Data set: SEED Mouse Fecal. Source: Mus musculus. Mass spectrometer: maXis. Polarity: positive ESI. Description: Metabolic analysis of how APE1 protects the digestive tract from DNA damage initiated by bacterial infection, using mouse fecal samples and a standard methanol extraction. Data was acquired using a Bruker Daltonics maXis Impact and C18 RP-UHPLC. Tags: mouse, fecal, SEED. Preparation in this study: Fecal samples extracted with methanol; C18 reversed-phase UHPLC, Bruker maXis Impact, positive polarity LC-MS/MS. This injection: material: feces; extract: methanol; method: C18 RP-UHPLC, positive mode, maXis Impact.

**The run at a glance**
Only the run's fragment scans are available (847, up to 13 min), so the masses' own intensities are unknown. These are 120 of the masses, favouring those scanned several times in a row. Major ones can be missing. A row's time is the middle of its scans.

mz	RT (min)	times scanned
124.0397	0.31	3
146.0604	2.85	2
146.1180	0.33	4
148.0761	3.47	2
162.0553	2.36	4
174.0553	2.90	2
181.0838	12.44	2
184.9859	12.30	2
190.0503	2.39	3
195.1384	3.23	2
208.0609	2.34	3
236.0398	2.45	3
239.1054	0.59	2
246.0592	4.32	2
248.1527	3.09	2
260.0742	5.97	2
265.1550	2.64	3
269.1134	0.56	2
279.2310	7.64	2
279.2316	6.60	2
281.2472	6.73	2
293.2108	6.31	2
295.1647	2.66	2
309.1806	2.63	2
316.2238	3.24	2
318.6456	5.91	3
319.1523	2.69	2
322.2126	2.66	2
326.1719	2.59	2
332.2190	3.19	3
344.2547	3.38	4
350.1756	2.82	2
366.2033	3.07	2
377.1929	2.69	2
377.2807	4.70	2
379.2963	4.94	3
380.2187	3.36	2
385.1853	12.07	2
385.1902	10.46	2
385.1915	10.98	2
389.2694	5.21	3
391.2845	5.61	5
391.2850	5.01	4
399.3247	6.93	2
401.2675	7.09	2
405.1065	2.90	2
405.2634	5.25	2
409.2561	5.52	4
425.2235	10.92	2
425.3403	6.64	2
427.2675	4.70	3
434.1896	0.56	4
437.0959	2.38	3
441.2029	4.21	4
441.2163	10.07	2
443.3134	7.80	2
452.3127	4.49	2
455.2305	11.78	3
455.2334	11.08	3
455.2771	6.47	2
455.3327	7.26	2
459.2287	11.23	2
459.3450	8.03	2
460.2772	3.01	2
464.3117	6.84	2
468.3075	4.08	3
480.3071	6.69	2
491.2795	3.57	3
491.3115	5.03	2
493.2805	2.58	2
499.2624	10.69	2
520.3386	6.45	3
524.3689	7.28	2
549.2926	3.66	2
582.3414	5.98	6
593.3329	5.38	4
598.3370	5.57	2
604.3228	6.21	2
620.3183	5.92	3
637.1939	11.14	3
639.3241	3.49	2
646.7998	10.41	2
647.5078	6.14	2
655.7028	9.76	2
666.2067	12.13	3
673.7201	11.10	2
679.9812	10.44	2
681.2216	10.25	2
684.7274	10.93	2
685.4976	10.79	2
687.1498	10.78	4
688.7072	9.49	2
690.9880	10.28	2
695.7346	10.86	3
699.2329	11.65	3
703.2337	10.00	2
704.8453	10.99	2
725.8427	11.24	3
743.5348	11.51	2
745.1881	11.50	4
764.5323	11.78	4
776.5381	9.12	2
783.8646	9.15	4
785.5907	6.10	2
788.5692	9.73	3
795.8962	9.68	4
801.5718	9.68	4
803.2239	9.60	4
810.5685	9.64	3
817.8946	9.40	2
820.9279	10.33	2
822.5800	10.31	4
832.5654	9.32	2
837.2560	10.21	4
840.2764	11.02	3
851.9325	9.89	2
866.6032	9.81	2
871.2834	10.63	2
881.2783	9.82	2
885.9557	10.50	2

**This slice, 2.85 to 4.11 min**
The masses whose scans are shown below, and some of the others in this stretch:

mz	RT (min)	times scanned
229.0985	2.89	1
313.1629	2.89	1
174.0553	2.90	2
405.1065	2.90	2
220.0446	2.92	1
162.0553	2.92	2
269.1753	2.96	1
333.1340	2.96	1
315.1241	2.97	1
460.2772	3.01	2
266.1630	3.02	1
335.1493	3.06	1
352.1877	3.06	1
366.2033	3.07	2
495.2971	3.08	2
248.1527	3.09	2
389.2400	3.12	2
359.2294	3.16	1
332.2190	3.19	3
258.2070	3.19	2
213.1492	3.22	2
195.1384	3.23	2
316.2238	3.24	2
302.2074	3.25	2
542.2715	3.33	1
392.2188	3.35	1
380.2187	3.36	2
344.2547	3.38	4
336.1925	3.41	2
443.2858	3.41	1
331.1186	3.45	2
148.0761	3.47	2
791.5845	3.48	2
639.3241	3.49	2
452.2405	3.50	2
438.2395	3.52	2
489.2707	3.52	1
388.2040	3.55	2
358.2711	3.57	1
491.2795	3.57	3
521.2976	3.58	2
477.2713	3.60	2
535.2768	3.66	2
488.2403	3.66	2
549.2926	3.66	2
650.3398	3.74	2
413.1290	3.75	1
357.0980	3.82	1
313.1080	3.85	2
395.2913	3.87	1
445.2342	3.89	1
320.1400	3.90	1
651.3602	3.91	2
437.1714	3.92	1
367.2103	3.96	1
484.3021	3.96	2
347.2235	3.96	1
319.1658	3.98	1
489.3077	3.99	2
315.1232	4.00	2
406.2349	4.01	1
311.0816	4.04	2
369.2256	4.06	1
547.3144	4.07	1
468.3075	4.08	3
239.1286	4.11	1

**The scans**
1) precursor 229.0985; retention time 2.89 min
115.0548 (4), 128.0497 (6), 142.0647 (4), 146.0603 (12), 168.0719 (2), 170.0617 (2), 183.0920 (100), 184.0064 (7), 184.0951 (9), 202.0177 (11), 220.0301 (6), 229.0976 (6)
Tentatively CC1=NC(C(=O)O)Cc2c1[nH]c1ccccc21 (C13H12N2O2, [M+H]+). A better scan would help confirm this. Confidence 0.50.
Structure candidates for C13H12N2O2 [M+H]+, most likely first:
- CC1=NC(C(=O)O)Cc2c1[nH]c1ccccc21 0.50
- other 0.50

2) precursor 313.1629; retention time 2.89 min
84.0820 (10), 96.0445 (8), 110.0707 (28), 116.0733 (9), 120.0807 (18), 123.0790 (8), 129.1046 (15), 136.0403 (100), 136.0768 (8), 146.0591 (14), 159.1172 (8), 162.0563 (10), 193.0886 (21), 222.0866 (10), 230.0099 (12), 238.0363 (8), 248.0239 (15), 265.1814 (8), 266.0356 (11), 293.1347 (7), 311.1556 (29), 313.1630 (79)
By mass alone: 159.1172 C12H15+, 84.0820 C5H10N+.

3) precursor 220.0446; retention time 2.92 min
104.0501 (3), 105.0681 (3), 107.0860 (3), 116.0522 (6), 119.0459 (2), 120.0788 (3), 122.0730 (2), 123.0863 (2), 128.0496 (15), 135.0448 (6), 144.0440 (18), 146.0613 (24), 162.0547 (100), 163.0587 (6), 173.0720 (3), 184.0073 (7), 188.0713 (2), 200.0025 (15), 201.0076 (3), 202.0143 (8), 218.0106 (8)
Probably not a sample metabolite as such: calcium adduct ion, CaC7H16O3S+. Confidence 0.55.

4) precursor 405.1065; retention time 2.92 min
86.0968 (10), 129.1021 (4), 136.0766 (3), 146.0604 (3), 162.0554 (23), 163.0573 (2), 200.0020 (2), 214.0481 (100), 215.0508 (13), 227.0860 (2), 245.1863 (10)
Likely metal adduct ion. Confidence 0.56.

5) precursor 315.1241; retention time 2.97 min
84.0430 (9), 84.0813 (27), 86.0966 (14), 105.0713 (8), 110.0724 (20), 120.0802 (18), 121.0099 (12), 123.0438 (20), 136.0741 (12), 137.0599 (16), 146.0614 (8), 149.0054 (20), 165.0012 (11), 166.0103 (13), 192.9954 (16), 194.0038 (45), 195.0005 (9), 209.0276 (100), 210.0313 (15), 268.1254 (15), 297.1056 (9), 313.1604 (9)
By mass alone: 86.0966 C5H12N+, 84.0813 C5H10N+.

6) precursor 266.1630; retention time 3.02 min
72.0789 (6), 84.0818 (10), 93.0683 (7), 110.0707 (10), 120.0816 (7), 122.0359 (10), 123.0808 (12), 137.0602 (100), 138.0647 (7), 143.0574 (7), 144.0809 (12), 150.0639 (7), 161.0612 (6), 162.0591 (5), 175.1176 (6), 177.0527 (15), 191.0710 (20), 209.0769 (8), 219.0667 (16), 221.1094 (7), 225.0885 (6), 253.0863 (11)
By mass alone: 120.0816 C8H10N+, 84.0818 C5H10N+.

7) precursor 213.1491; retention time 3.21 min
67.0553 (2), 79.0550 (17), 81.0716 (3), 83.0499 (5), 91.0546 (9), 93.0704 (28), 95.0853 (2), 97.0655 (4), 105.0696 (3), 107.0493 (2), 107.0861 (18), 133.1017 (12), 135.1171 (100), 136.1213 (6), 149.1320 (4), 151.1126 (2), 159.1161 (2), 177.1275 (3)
Ion formula C12H21O3+; adduct and structure open. A better scan would help confirm this. Confidence 0.97.
Structure candidates for C12H20O3 [M+H]+, most likely first:
- Dihydrojasmonic Acid, CCCCCC1C(=O)CCC1CC(=O)O 0.17
- other 0.83

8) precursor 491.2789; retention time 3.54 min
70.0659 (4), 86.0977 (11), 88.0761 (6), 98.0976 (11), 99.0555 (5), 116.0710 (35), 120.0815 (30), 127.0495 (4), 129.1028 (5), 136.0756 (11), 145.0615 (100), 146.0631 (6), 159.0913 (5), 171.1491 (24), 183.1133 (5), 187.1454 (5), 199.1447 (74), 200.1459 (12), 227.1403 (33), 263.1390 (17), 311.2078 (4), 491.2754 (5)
By mass alone: 120.0815 C8H10N+, 116.0710 C5H10NO2+, 98.0976 C6H12N+, 88.0761 C4H10NO+, 86.0977 C5H12N+.

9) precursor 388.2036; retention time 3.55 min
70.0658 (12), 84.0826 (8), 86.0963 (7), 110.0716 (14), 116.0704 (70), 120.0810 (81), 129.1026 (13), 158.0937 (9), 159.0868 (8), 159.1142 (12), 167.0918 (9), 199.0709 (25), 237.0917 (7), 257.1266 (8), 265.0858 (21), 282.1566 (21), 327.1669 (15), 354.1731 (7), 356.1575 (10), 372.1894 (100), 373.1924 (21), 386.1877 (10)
By mass alone: 120.0810 C8H10N+, 116.0704 C5H10NO2+, 86.0963 C5H12N+, 70.0658 C4H8N+.

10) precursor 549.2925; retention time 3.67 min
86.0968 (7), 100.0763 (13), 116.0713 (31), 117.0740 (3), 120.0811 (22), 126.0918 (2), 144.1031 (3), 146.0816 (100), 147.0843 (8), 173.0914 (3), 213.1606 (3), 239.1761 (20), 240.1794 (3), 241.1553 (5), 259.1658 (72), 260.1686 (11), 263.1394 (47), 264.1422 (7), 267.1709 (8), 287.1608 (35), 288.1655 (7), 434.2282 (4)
Peaks explained: 263.1394 C14H19N2O3+, 259.1658 C12H23N2O4+, 146.0816 C6H12NO3+. Best ion formula, uncertain: C27H41N4O8+. Confidence 0.63.

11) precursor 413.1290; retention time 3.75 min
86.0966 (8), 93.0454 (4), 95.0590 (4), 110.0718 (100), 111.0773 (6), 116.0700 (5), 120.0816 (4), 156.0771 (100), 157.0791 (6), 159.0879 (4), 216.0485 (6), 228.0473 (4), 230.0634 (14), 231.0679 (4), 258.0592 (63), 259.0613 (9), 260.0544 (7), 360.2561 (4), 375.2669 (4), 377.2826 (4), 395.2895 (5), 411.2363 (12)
Formula candidates: C16H21N4O9+ 0.16. By mass alone: 86.0966 C5H12N+.

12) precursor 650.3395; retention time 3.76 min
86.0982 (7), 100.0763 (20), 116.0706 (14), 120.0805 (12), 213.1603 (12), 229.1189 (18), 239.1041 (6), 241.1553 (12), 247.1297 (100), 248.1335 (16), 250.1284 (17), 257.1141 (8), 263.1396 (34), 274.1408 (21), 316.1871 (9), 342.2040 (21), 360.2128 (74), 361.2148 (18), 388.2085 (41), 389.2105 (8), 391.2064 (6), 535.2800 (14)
Assigned ions: 263.1396 C14H19N2O3+, 247.1297 C10H19N2O5+. Ion C31H48N5O10+, likely [M+H]+ of C31H47N5O10; structure open. Confidence 0.80. Class: Carboxylic acids and derivatives.

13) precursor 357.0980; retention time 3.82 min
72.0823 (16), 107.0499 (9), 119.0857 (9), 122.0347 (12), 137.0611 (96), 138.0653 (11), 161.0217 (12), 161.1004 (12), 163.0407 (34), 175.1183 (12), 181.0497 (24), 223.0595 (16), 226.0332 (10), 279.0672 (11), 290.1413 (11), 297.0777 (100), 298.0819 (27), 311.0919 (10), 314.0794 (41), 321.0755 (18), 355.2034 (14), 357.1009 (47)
Assigned product ions: 297.0777 C17H13O5+, 163.0407 C9H7O3+, 137.0611 C8H9O2+. Best ion formula, uncertain: C19H17O7+. Confidence 0.80.

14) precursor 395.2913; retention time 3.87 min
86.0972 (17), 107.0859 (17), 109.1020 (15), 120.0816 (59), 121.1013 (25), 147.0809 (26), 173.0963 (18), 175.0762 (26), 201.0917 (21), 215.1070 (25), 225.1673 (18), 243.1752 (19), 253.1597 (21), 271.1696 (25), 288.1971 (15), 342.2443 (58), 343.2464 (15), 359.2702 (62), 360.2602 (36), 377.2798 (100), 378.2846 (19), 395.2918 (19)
Assigned ions: 377.2798 C22H37N2O3+, 359.2702 C22H35N2O2+, 120.0816 C8H10N+. Ion C22H39N2O4+, likely [M+H]+ of C22H38N2O4; structure open. Confidence 0.83.
Structure candidates for C22H38N2O4 [M+H]+, most likely first:
- CCCCCC(O)C=CC1C(O)CC(=O)C1CC=CCC(=O)NCCCCN (in silico) 0.10
- other 0.90

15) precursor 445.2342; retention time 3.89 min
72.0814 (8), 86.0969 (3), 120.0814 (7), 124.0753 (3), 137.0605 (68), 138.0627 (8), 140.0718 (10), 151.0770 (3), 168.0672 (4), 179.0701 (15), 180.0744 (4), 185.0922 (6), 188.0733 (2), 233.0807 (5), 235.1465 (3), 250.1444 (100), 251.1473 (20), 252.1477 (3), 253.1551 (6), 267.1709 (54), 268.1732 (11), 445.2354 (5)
Assigned ions: 267.1709 C14H23N2O3+, 250.1444 C14H20NO3+, 137.0605 C8H9O2+. Tentatively JBIR-94, COc1cc(CCC(=O)NCCCCNC(=O)CCc2ccc(O)c(OC)c2)ccc1O (C24H32N2O6, [M+H]+). Confidence 0.65. Class: Phenols.
Structure candidates for C24H32N2O6 [M+H]+, most likely first:
- JBIR-94, COc1cc(CCC(=O)NCCCCNC(=O)CCc2ccc(O)c(OC)c2)ccc1O 0.65
- other 0.35

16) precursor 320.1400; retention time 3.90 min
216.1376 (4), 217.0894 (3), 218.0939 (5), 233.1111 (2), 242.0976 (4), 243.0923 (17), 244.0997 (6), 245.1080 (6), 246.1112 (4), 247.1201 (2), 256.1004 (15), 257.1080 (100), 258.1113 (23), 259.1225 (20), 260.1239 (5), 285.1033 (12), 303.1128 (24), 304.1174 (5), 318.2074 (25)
Ion C19H18N3O2+, likely [M+H]+ of C19H17N3O2; structure open. A better scan would help confirm this. Confidence 0.77.
Structure candidates for C19H17N3O2 [M+H]+, most likely first:
- 2-amino-3-[2-(1H-indol-3-yl)-1H-indol-3-yl]propanoic acid, NC(Cc1c(-c2c[nH]c3ccccc23)[nH]c2ccccc12)C(=O)O 0.14
- other 0.86

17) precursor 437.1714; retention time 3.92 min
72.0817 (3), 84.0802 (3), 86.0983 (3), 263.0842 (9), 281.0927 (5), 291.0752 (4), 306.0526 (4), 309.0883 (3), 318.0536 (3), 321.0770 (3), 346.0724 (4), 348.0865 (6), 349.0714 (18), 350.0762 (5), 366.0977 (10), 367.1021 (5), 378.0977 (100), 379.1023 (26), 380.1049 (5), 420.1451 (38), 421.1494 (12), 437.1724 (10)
Formula candidates: C24H25N2O6+ 0.66; C16H29N4O8S+ 0.11. Under C24H25N2O6+: fragment formulas: 420.1451 C24H22NO6+, 378.0977 C21H16NO6+, 366.0977 C20H16NO6+, 349.0714 C20H13O6+. Mass differences fit NH3 to 420.1451, C3H9N to 378.0977.

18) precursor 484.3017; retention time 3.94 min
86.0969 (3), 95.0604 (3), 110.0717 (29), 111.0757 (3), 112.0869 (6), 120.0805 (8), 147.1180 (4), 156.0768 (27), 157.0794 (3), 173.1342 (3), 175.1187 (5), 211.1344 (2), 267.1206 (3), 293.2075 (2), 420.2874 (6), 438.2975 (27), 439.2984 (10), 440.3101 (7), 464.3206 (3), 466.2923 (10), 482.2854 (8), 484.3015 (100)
Assigned product ions: 466.2923 C24H40N3O6+, 438.2975 C23H40N3O5+, 156.0768 C6H10N3O2+, 110.0717 C5H8N3+. Best ion formula, uncertain: C24H42N3O7+. Confidence 0.66. Class: Carboxylic acids and derivatives.

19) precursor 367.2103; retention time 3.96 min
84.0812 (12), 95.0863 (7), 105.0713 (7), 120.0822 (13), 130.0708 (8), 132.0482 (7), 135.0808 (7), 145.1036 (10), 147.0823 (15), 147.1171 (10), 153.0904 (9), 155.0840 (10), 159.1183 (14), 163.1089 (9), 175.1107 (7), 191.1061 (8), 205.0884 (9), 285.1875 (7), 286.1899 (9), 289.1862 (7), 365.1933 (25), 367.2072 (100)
By mass alone: 147.1171 C11H15+, 95.0863 C7H11+, 84.0812 C5H10N+.

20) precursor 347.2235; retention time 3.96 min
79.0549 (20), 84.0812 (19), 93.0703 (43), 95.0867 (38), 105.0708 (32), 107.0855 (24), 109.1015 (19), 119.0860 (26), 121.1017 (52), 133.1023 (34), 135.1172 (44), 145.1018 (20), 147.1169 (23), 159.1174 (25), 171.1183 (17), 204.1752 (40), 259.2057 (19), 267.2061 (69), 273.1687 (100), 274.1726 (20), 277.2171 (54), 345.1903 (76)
By mass alone: 135.1172 C10H15+, 121.1017 C9H13+, 105.0708 C8H9+, 95.0867 C7H11+, 93.0703 C7H9+.

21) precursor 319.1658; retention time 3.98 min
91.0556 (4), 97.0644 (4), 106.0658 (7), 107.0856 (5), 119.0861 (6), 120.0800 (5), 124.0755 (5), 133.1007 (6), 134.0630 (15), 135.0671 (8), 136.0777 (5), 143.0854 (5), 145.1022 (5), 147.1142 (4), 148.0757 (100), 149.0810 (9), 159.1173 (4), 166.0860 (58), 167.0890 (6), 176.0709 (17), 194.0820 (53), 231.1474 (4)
Assigned product ions: 194.0820 C10H12NO3+, 176.0709 C10H10NO2+, 166.0860 C9H12NO2+, 148.0757 C9H10NO+. Ion C17H23N2O4+, likely [M+H]+ of C17H22N2O4; structure open. Confidence 0.85.

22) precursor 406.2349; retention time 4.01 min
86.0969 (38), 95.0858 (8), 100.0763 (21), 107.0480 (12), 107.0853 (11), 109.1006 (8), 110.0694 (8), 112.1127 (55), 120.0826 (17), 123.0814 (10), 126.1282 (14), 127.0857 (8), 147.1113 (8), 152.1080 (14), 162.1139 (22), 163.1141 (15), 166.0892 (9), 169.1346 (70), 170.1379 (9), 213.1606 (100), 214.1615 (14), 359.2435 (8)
Assigned product ions: 213.1606 C11H21N2O2+, 169.1346 C9H17N2O+. Best ion formula, uncertain: C21H32N3O5+. Confidence 0.71.

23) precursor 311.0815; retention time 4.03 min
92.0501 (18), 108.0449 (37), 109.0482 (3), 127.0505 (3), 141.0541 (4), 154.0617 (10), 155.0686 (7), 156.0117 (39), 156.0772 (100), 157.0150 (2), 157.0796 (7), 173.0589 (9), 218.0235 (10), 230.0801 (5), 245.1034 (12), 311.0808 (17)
Peaks explained: 156.0772 C6H10N3O2+, 156.0117 C6H6NO2S+, 108.0449 C6H6NO+. [M+H]+ of C12H14N4O4S, probably Sulfadimethoxine, COc1cc(NS(=O)(=O)c2ccc(N)cc2)nc(OC)n1. Confidence 0.79. Class: Benzene and substituted derivatives.
Structure candidates for C12H14N4O4S [M+H]+, most likely first:
- Sulfadimethoxine, COc1cc(NS(=O)(=O)c2ccc(N)cc2)nc(OC)n1 0.79
- sulphamoprine, COc1cc(OC)nc(NS(=O)(=O)c2ccc(N)cc2)n1 0.09
- Sulfadoxine, COc1ncnc(NS(=O)(=O)c2ccc(N)cc2)c1OC 0.05
- other 0.07

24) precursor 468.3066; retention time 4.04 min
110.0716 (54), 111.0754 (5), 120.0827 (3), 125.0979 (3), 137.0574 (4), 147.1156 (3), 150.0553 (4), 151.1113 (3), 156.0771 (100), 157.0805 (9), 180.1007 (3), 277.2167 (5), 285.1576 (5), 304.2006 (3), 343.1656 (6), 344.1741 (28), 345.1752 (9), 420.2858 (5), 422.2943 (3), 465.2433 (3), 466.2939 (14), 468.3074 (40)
Fragments: 420.2858 C23H38N3O4+, 156.0771 C6H10N3O2+, 110.0716 C5H8N3+. Best ion formula, uncertain: C24H42N3O6+. Confidence 0.64.

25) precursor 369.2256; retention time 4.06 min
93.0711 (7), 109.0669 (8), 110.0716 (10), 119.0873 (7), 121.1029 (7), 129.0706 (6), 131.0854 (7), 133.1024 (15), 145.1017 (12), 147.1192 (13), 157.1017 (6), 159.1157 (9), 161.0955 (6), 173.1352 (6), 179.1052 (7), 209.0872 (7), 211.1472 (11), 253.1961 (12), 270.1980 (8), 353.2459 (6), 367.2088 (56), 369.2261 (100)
Best ion formula, uncertain: C20H33O6+. This spectrum alone may not be enough to confirm it. Confidence 0.54.

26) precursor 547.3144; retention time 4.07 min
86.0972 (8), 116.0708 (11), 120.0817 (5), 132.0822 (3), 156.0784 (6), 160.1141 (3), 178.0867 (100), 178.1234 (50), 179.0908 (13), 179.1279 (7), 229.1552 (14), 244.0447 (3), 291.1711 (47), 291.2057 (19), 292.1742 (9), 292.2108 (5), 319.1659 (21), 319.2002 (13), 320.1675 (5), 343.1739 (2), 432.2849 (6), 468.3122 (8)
Ion C28H43N4O7+, likely [M+H]+ of C28H42N4O7; structure open. A better scan would help confirm this. Confidence 0.88.

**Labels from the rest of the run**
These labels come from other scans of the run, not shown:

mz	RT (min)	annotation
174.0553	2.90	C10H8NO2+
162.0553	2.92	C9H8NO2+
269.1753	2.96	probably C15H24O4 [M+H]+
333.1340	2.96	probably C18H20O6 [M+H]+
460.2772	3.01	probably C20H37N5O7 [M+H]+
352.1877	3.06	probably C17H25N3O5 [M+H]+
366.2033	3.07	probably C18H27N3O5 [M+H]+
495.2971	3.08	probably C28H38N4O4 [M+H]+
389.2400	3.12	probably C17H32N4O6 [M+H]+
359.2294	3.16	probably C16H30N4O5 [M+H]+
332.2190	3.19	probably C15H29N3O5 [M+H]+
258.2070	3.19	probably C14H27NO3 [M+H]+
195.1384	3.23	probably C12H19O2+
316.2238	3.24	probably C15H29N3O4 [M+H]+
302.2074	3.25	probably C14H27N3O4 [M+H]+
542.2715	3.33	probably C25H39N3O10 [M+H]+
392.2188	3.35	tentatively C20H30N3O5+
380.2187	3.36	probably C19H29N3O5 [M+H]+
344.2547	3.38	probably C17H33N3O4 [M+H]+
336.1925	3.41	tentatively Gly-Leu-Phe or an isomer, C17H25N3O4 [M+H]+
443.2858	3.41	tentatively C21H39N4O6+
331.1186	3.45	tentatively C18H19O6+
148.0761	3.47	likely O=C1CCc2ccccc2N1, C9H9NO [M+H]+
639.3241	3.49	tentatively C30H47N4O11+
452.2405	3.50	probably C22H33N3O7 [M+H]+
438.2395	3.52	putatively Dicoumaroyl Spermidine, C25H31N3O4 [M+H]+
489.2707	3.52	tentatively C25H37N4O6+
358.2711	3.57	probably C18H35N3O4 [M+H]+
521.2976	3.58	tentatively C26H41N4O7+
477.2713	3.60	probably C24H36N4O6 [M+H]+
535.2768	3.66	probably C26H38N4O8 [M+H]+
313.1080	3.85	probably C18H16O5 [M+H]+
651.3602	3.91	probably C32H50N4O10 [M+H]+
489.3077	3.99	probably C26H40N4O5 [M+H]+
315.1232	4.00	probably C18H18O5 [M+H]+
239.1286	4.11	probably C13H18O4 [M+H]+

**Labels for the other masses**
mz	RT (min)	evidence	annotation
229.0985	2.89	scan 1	tentatively CC1=NC(C(=O)O)Cc2c1[nH]c1ccccc21, C13H12N2O2 [M+H]+
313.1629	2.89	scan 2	not assigned
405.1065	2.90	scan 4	probably a metal adduct ion
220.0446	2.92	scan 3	probably a calcium adduct ion
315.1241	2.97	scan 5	not assigned
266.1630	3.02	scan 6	not assigned
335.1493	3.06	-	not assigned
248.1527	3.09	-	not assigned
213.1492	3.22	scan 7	probably C12H21O3+
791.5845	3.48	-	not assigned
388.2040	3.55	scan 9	not assigned
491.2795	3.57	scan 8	not assigned
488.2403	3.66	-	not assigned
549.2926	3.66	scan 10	tentatively C27H41N4O8+
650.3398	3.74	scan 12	probably C31H47N5O10 [M+H]+
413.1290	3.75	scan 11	not assigned
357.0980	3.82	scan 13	tentatively C19H17O7+
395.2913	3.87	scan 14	probably C22H38N2O4 [M+H]+
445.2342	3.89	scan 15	tentatively JBIR-94, C24H32N2O6 [M+H]+
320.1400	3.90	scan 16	probably C19H17N3O2 [M+H]+
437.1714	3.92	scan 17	not assigned
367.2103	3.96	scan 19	not assigned
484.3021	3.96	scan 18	tentatively C24H42N3O7+
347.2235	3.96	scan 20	not assigned
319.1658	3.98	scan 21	probably C17H22N2O4 [M+H]+
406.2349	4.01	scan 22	tentatively C21H32N3O5+
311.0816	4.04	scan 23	likely Sulfadimethoxine, C12H14N4O4S [M+H]+, often an added standard
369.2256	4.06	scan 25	tentatively C20H33O6+
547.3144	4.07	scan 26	probably C28H42N4O7 [M+H]+
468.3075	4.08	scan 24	tentatively C24H42N3O6+